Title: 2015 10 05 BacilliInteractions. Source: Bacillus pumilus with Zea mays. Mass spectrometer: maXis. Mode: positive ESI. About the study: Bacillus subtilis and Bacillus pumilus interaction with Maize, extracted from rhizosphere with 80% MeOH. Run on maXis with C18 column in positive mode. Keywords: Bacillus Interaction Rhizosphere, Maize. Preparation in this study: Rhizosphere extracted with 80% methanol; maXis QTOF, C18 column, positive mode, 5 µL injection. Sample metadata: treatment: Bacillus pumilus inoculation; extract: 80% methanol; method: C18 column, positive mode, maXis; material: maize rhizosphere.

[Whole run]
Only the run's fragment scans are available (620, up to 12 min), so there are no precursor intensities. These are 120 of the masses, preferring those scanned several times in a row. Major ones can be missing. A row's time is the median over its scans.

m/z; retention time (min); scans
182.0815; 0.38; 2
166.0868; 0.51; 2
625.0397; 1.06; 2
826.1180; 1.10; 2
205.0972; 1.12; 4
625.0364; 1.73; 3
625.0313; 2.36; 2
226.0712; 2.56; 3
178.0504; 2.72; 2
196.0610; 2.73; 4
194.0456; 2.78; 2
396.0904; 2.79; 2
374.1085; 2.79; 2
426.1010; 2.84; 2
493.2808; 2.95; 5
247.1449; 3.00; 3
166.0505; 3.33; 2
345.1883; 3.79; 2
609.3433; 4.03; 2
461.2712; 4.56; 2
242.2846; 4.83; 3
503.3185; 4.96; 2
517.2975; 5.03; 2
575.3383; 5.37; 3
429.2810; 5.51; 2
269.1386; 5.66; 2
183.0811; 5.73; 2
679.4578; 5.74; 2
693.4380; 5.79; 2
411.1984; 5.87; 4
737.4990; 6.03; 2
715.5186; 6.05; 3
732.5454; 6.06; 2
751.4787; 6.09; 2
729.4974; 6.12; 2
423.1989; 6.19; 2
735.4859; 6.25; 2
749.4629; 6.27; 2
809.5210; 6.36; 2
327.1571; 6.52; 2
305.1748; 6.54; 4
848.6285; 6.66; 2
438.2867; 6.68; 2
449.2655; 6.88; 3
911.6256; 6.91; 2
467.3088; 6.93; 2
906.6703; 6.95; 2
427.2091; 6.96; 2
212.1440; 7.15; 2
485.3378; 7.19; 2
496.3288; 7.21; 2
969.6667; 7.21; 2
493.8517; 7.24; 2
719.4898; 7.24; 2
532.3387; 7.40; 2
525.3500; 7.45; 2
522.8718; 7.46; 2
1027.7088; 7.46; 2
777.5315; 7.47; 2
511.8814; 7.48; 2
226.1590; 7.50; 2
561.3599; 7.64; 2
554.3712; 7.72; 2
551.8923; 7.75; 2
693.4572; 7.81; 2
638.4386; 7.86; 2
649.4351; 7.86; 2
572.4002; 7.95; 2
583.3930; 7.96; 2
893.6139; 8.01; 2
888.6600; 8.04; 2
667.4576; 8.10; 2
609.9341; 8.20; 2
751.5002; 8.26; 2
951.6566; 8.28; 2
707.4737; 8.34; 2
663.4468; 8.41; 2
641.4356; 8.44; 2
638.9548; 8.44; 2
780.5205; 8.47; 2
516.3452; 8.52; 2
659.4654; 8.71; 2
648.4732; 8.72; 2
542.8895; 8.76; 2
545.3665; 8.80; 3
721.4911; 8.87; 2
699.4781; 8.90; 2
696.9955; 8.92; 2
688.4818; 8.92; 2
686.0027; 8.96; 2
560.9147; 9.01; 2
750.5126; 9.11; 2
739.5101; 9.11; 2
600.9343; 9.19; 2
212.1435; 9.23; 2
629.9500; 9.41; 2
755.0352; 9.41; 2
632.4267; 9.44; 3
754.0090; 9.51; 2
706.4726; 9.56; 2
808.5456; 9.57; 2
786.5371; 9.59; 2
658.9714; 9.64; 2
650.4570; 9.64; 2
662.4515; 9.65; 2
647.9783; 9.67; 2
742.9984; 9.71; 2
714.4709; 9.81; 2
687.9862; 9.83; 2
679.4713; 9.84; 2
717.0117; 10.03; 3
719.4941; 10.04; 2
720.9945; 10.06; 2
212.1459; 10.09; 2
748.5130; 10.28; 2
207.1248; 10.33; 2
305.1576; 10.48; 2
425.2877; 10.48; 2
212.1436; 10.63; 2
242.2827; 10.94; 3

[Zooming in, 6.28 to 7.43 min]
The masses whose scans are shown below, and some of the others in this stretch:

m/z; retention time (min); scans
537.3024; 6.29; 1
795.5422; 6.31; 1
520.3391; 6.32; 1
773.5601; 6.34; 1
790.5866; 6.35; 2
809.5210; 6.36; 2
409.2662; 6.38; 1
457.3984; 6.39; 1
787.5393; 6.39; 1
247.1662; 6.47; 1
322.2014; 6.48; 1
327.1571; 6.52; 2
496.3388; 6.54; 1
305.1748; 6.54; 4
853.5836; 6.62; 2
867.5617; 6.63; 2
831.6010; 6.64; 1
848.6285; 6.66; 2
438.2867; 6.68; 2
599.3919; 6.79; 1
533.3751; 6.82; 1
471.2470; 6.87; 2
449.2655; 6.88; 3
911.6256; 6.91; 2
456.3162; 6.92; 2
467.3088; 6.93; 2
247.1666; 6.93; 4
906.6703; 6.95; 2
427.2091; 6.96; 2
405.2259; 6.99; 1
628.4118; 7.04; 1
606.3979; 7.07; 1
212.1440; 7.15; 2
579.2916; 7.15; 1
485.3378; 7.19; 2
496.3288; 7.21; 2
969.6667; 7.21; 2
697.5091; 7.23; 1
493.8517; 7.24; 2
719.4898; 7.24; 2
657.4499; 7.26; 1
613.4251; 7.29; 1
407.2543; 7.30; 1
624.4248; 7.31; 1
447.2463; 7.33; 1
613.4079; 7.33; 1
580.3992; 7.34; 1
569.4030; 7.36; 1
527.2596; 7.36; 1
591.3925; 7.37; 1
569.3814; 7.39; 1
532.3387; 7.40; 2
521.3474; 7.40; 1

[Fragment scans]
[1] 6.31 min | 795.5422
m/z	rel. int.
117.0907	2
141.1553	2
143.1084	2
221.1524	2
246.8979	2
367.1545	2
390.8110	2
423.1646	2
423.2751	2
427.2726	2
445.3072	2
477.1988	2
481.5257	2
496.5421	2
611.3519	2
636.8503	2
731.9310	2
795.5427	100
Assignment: Ion formula probably C39H80NaO14+. This ion alone may not settle the call.

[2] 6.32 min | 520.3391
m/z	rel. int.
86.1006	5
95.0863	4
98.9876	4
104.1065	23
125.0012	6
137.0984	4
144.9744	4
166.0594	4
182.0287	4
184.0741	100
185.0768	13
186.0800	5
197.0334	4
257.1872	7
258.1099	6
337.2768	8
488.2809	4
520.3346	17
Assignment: LPC 18:2, C26H50NO7P, [M+H]+; lysophosphatidylcholine by its class-specific fragments.
Peaks:
m/z 520.3346 C26H51NO7P+ (precursor)
m/z 258.1099 C8H21NO6P+
m/z 184.0741 C5H15NO4P+
m/z 125.0012 C2H6O4P+
m/z 104.1065 C5H14NO+
m/z 95.0863 C7H11+

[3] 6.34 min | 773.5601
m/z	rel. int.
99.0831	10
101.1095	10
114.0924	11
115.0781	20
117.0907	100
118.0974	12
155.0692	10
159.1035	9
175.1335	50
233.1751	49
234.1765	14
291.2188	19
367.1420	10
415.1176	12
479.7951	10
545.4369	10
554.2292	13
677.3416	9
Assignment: Ion formula probably C39H81O14+.
Peaks:
m/z 291.2188 C15H31O5+
m/z 233.1751 C12H25O4+
m/z 175.1335 C9H19O3+
m/z 155.0692 C8H11O3+
m/z 117.0907 C6H13O2+
Chance of each structure for C39H80O14 [M+H]+:
0.39 CC(O)COC(C)COC(C)COC(C)COC(C)COC(C)COC(C)COC(C)COC(C)COC(C)COC(C)COC(C)COC(C)CO
0.61 none of these

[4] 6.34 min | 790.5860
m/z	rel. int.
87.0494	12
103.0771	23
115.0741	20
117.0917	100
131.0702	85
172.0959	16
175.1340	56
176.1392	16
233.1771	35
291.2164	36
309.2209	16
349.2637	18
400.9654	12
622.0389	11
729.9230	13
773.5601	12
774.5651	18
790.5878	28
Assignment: Ion formula probably C39H84NO14+. A better scan would help confirm this.
Peaks:
m/z 790.5878 C39H84NO14+ (precursor)
m/z 774.5651 C38H80NO14+
m/z 773.5601 C39H81O14+
m/z 309.2209 C22H29O+
m/z 291.2164 C15H31O5+
m/z 175.1340 C9H19O3+
m/z 172.0959 C8H14NO3+
m/z 131.0702 C6H11O3+
m/z 117.0917 C6H13O2+

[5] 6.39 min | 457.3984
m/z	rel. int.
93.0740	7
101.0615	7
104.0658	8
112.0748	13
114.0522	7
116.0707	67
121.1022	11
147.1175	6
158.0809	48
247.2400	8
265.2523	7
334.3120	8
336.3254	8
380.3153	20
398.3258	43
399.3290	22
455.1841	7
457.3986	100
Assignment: Losses from the precursor: C3H9N to 398.3258. Fragments with one fitting formula: 147.1175 C11H15+, 121.1022 C9H13+, 116.0707 C5H10NO2+. Tentative formulas, best first: C26H53N2O4+, score 0.26. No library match.

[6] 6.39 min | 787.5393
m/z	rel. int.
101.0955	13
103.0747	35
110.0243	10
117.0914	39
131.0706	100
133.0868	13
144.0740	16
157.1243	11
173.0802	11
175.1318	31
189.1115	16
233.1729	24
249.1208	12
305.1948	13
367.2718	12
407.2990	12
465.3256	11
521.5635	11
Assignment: Fragments with one fitting formula: 110.0243 C5H4NO2+. No formula scored well. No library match.

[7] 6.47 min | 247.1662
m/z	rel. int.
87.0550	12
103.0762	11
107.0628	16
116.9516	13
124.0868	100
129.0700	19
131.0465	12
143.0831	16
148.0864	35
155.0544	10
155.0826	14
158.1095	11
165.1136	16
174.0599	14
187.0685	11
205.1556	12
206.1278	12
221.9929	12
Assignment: Ion formula probably C12H19N6+. This spectrum alone may not be enough to confirm it.
Peaks:
m/z 165.1136 C8H13N4+
m/z 148.0864 C8H10N3+
m/z 124.0868 C6H10N3+

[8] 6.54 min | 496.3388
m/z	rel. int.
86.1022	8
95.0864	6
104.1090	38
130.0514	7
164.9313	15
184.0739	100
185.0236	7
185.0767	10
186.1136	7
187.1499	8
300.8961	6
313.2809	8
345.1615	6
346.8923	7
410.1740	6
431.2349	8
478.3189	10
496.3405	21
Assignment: The ion is C24H51NO7P+. Class: Glycerophospholipids.
Peaks:
m/z 496.3405 C24H51NO7P+ (precursor)
m/z 187.1499 C14H19+
m/z 186.1136 C9H16NO3+
m/z 184.0739 C5H15NO4P+
m/z 95.0864 C7H11+

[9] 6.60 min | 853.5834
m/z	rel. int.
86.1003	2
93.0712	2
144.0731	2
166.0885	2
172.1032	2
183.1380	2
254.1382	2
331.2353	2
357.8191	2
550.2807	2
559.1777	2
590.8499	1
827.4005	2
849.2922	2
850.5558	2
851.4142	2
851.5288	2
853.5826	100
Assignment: Ion formula probably C42H86NaO15+. This ion alone may not settle the call.

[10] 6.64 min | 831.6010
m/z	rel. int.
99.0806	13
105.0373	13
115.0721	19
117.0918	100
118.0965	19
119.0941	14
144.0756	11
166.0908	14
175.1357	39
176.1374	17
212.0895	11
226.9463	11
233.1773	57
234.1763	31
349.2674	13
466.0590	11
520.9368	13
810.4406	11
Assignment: Ion formula probably C42H87O15+. This ion alone may not settle the call. Some main peaks are unassigned, so the spectrum may be mixed.

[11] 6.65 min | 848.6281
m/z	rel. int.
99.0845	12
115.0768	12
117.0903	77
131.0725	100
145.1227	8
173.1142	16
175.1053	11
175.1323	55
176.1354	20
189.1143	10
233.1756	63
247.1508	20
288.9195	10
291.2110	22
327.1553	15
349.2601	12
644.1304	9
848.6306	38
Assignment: Ion formula probably C42H90NO15+. A better scan would help confirm this.
Peaks:
m/z 848.6306 C42H90NO15+ (precursor)
m/z 349.2601 C18H37O6+
m/z 291.2110 C22H27+
m/z 233.1756 C12H25O4+
m/z 175.1323 C9H19O3+
m/z 145.1227 C8H17O2+
m/z 117.0903 C6H13O2+
m/z 115.0768 C6H11O2+

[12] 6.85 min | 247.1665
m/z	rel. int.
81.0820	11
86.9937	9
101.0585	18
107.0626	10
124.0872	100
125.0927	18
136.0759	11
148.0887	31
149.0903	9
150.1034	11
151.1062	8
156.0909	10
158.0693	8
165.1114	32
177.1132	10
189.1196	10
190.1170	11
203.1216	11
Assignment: Ion formula probably C12H19N6+. This spectrum alone may not be enough to confirm it. Some main peaks are unassigned, so the spectrum may be mixed.

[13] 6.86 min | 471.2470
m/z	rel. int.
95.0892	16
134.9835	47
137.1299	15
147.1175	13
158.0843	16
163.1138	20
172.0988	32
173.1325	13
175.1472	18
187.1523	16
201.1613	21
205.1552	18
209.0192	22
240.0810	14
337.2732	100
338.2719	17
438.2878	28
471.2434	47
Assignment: Tentatively CCCCCC=CCC=CCCCCCCCC(=O)OCC(O)COP(=O)(O)OC or a related isomer (C22H41O7P, [M+Na]+). This ion alone may not settle the call.
Peaks:
m/z 471.2434 C22H41NaO7P+ (precursor)
m/z 209.0192 C4H11NaO6P+
m/z 205.1552 C12H22NaO+
m/z 173.1325 C13H17+
m/z 147.1175 C11H15+
m/z 134.9835 C3H4O4P+

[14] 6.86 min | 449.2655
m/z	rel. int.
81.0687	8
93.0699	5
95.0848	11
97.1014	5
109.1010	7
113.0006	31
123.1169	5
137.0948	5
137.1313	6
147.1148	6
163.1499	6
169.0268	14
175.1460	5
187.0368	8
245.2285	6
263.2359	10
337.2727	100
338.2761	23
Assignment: Appears at about the same time as scan 13, and the two masses fit one molecule, C22H41O7P, as [M+Na]+ there and [M+H]+ here. So this ion is probably C22H42O7P+.
Peaks:
m/z 337.2727 C21H37O3+
m/z 263.2359 C18H31O+
m/z 245.2285 C18H29+
m/z 187.0368 C4H12O6P+
m/z 169.0268 C4H10O5P+
m/z 123.1169 C9H15+
m/z 113.0006 CH6O4P+
m/z 109.1010 C8H13+
m/z 97.1014 C7H13+
m/z 95.0848 C7H11+
m/z 93.0699 C7H9+
m/z 81.0687 C6H9+
Chance of each structure for C22H41O7P [M+H]+:
0.44 CCCCCC=CCC=CCCCCCCCC(=O)OCC(O)COP(=O)(O)OC
0.05 CCCCCC=CCC=CCCCCCCCC(=O)OC(CO)COP(=O)(O)OC (in silico)
0.51 none of these

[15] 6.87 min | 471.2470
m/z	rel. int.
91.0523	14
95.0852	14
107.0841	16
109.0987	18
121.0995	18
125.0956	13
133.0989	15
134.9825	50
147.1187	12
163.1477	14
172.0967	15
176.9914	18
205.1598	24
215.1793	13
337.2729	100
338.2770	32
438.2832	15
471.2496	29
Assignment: Tentatively CCCCCC=CCC=CCCCCCCCC(=O)OCC(O)COP(=O)(O)OC or a related isomer (C22H41O7P, [M+Na]+). This ion alone may not settle the call.
Peaks:
m/z 471.2496 C22H41NaO7P+ (precursor)
m/z 215.1793 C16H23+
m/z 205.1598 C14H21O+
m/z 176.9914 C3H7NaO5P+
m/z 163.1477 C12H19+
m/z 134.9825 CH5NaO4P+
m/z 125.0956 C8H13O+
m/z 95.0852 C7H11+

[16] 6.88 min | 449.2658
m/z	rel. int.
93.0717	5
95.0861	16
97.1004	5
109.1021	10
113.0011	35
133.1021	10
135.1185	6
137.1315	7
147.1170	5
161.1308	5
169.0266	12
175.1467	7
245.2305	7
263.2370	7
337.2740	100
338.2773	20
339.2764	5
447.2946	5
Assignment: Comes out with scan 13, and together they fit one molecule, C22H41O7P, as [M+Na]+ there and [M+H]+ here. So this ion is probably C22H42O7P+.
Peaks:
m/z 337.2740 C21H37O3+
m/z 263.2370 C18H31O+
m/z 169.0266 C4H10O5P+
m/z 147.1170 C11H15+
m/z 137.1315 C10H17+
m/z 133.1021 C10H13+
m/z 113.0011 CH6O4P+
m/z 109.1021 C8H13+
m/z 97.1004 C7H13+
m/z 95.0861 C7H11+
Chance of each structure for C22H41O7P [M+H]+:
0.44 CCCCCC=CCC=CCCCCCCCC(=O)OCC(O)COP(=O)(O)OC
0.05 CCCCCC=CCC=CCCCCCCCC(=O)OC(CO)COP(=O)(O)OC (in silico)
0.51 none of these

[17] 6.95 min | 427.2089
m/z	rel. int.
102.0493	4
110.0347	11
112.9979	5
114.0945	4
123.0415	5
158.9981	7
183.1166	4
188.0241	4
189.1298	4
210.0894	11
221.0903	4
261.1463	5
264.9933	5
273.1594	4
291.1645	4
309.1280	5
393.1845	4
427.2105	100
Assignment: Ion formula probably C23H32NaO6+. This ion alone may not settle the call.

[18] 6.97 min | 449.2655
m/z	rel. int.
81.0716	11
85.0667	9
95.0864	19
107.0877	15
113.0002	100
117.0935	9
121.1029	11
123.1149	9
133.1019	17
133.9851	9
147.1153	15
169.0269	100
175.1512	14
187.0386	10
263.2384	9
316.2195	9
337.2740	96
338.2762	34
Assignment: Appears at about the same time as scan 13, and together they fit one molecule, C22H41O7P, as [M+Na]+ there and [M+H]+ here. So this ion is probably C22H42O7P+.
Peaks:
m/z 337.2740 C21H37O3+
m/z 263.2384 C18H31O+
m/z 187.0386 C11H7O3+
m/z 169.0269 C4H10O5P+
m/z 133.1019 C10H13+
m/z 113.0002 CH6O4P+
m/z 95.0864 C7H11+
Chance of each structure for C22H41O7P [M+H]+:
0.48 CCCCCC=CCC=CCCCCCCCC(=O)OCC(O)COP(=O)(O)OC
0.05 CCCCCC=CCC=CCCCCCCCC(=O)OC(CO)COP(=O)(O)OC (in silico)
0.47 none of these

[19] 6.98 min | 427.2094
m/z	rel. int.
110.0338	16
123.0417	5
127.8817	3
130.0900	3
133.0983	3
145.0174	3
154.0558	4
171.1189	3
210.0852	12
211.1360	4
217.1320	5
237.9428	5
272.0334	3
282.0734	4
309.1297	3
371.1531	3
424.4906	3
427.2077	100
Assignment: Ion formula probably C23H32NaO6+. This ion alone may not settle the call.

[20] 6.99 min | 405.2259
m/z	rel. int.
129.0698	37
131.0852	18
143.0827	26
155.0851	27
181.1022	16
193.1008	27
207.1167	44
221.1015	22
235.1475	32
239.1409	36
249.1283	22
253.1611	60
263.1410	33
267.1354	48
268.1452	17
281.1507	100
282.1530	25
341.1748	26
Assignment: Ion formula probably C23H33O6+.

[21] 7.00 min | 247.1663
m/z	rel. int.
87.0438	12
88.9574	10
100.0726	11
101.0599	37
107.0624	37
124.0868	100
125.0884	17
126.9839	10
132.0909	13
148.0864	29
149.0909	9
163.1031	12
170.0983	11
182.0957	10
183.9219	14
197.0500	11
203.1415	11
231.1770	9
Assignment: Ion formula probably C12H19N6+. This spectrum alone may not be enough to confirm it. Some main peaks are unassigned, so the spectrum may be mixed.

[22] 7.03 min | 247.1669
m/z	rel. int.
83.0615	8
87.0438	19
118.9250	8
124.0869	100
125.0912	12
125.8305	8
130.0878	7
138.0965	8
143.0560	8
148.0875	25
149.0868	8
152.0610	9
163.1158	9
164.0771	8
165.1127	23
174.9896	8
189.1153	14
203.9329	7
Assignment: Ion formula probably C12H19N6+. This spectrum alone may not be enough to confirm it.
Peaks:
m/z 189.1153 C10H13N4+
m/z 165.1127 C8H13N4+
m/z 148.0875 C8H10N3+
m/z 124.0869 C6H10N3+
m/z 83.0615 C4H7N2+

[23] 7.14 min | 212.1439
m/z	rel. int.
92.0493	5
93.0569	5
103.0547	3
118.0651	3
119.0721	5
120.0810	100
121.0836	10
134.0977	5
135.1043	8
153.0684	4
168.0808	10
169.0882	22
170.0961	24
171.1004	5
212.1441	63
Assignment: Ion C15H18N+, likely [M+H]+ of C15H17N; structure open. Class: Benzene and substituted derivatives.
Peaks:
m/z 212.1441 C15H18N+ (precursor)
m/z 170.0961 C12H12N+
m/z 168.0808 C12H10N+
m/z 134.0977 C9H12N+
m/z 120.0810 C8H10N+
m/z 92.0493 C6H6N+
Chance of each structure for C15H17N [M+H]+:
0.59 N-phenyl-4-propan-2-ylaniline, CC(C)c1ccc(Nc2ccccc2)cc1
0.41 none of these

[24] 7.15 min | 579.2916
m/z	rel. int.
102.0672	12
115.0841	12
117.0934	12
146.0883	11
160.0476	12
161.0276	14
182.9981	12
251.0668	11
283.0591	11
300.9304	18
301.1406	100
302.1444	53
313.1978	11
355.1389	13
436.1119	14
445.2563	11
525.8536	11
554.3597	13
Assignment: Ion formula probably C32H44NaO8+. This ion alone may not settle the call.

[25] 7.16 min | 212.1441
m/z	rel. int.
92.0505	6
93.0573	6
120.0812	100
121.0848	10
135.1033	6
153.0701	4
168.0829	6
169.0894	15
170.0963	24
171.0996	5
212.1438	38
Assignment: Ion C15H18N+, likely [M+H]+ of C15H17N; structure open. Class: Benzene and substituted derivatives.
Peaks:
m/z 212.1438 C15H18N+ (precursor)
m/z 170.0963 C12H12N+
m/z 120.0812 C8H10N+
m/z 92.0505 C6H6N+
Chance of each structure for C15H17N [M+H]+:
0.60 N-phenyl-4-propan-2-ylaniline, CC(C)c1ccc(Nc2ccccc2)cc1
0.40 none of these

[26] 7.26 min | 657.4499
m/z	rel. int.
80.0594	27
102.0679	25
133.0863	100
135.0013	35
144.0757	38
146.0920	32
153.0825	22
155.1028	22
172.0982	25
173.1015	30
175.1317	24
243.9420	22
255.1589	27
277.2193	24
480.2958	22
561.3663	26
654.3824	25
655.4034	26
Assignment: Fragments with one fitting formula: 144.0757 C5H10N3O2+. No formula scored well. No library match.

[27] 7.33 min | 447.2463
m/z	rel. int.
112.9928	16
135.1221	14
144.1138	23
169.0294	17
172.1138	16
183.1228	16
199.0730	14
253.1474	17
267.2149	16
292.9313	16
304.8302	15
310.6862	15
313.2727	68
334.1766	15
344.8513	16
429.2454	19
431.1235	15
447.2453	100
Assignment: No formula scored well. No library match.

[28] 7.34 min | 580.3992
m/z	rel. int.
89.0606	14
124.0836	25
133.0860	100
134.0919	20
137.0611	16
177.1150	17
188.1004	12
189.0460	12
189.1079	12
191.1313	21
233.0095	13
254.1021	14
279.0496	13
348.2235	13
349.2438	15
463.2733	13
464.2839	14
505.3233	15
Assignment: Fragments with one fitting formula: 89.0606 C4H9O2+. No formula scored well. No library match.

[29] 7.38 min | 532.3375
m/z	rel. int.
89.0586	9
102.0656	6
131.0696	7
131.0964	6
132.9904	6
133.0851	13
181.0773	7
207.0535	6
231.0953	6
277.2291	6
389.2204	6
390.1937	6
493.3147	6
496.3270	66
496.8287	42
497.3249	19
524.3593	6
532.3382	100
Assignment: Fragments with one fitting formula: 102.0656 C3H8N3O+, 89.0586 C4H9O2+. No formula scored well. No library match.

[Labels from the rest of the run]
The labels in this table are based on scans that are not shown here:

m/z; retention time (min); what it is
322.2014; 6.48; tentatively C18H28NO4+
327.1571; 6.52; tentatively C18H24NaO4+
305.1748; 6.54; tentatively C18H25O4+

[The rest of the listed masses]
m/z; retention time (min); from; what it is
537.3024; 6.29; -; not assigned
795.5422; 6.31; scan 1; tentatively C39H80NaO14+
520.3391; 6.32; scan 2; LPC 18:2, C26H50NO7P [M+H]+
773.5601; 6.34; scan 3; tentatively C39H81O14+
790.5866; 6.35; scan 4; tentatively C39H84NO14+
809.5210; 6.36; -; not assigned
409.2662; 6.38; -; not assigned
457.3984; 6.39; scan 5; not assigned
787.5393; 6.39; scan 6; not assigned
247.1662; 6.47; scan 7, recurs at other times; tentatively C12H19N6+ (perhaps background, or a peak's tail)
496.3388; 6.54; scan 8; C24H51NO7P+
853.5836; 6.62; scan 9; tentatively C42H86NaO15+
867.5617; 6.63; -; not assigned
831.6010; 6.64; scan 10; tentatively C42H87O15+ (the spectrum may be mixed)
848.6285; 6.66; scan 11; tentatively C42H90NO15+
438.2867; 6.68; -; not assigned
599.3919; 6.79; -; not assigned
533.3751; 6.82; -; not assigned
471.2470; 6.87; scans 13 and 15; tentatively CCCCCC=CCC=CCCCCCCCC(=O)OCC(O)COP(=O)(O)OC or an isomer, C22H41O7P [M+Na]+
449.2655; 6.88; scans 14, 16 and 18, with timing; probably [M+H]+ of the molecule that gives 471.2470 (tentatively CCCCCC=CCC=CCCCCCCCC(=O)OCC(O)COP(=O)(O)OC or an isomer)
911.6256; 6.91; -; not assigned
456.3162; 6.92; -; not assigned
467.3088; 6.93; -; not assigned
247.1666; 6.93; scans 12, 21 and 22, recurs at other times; tentatively C12H19N6+ (the spectrum may be mixed) (perhaps background, or a peak's tail)
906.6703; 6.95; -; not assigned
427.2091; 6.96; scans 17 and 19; tentatively C23H32NaO6+
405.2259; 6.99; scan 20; tentatively C23H33O6+
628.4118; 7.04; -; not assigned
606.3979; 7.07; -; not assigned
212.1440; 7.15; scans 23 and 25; probably C15H17N [M+H]+
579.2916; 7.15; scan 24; tentatively C32H44NaO8+
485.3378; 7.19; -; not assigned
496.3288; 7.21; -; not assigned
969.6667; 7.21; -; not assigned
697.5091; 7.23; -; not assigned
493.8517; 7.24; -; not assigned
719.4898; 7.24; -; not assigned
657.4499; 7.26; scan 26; not assigned
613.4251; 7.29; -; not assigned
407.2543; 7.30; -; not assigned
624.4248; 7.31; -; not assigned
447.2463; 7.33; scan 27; not assigned
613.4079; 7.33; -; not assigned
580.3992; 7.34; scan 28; not assigned
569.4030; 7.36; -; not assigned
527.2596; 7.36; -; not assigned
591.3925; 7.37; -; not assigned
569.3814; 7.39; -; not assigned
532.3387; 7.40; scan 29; not assigned
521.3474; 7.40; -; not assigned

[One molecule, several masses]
- At 6.87 min, 2 masses probably come from one molecule, tentatively CCCCCC=CCC=CCCCCCCCC(=O)OCC(O)COP(=O)(O)OC or an isomer (C22H41O7P): 471.2470 [M+Na]+ and 449.2655 [M+H]+.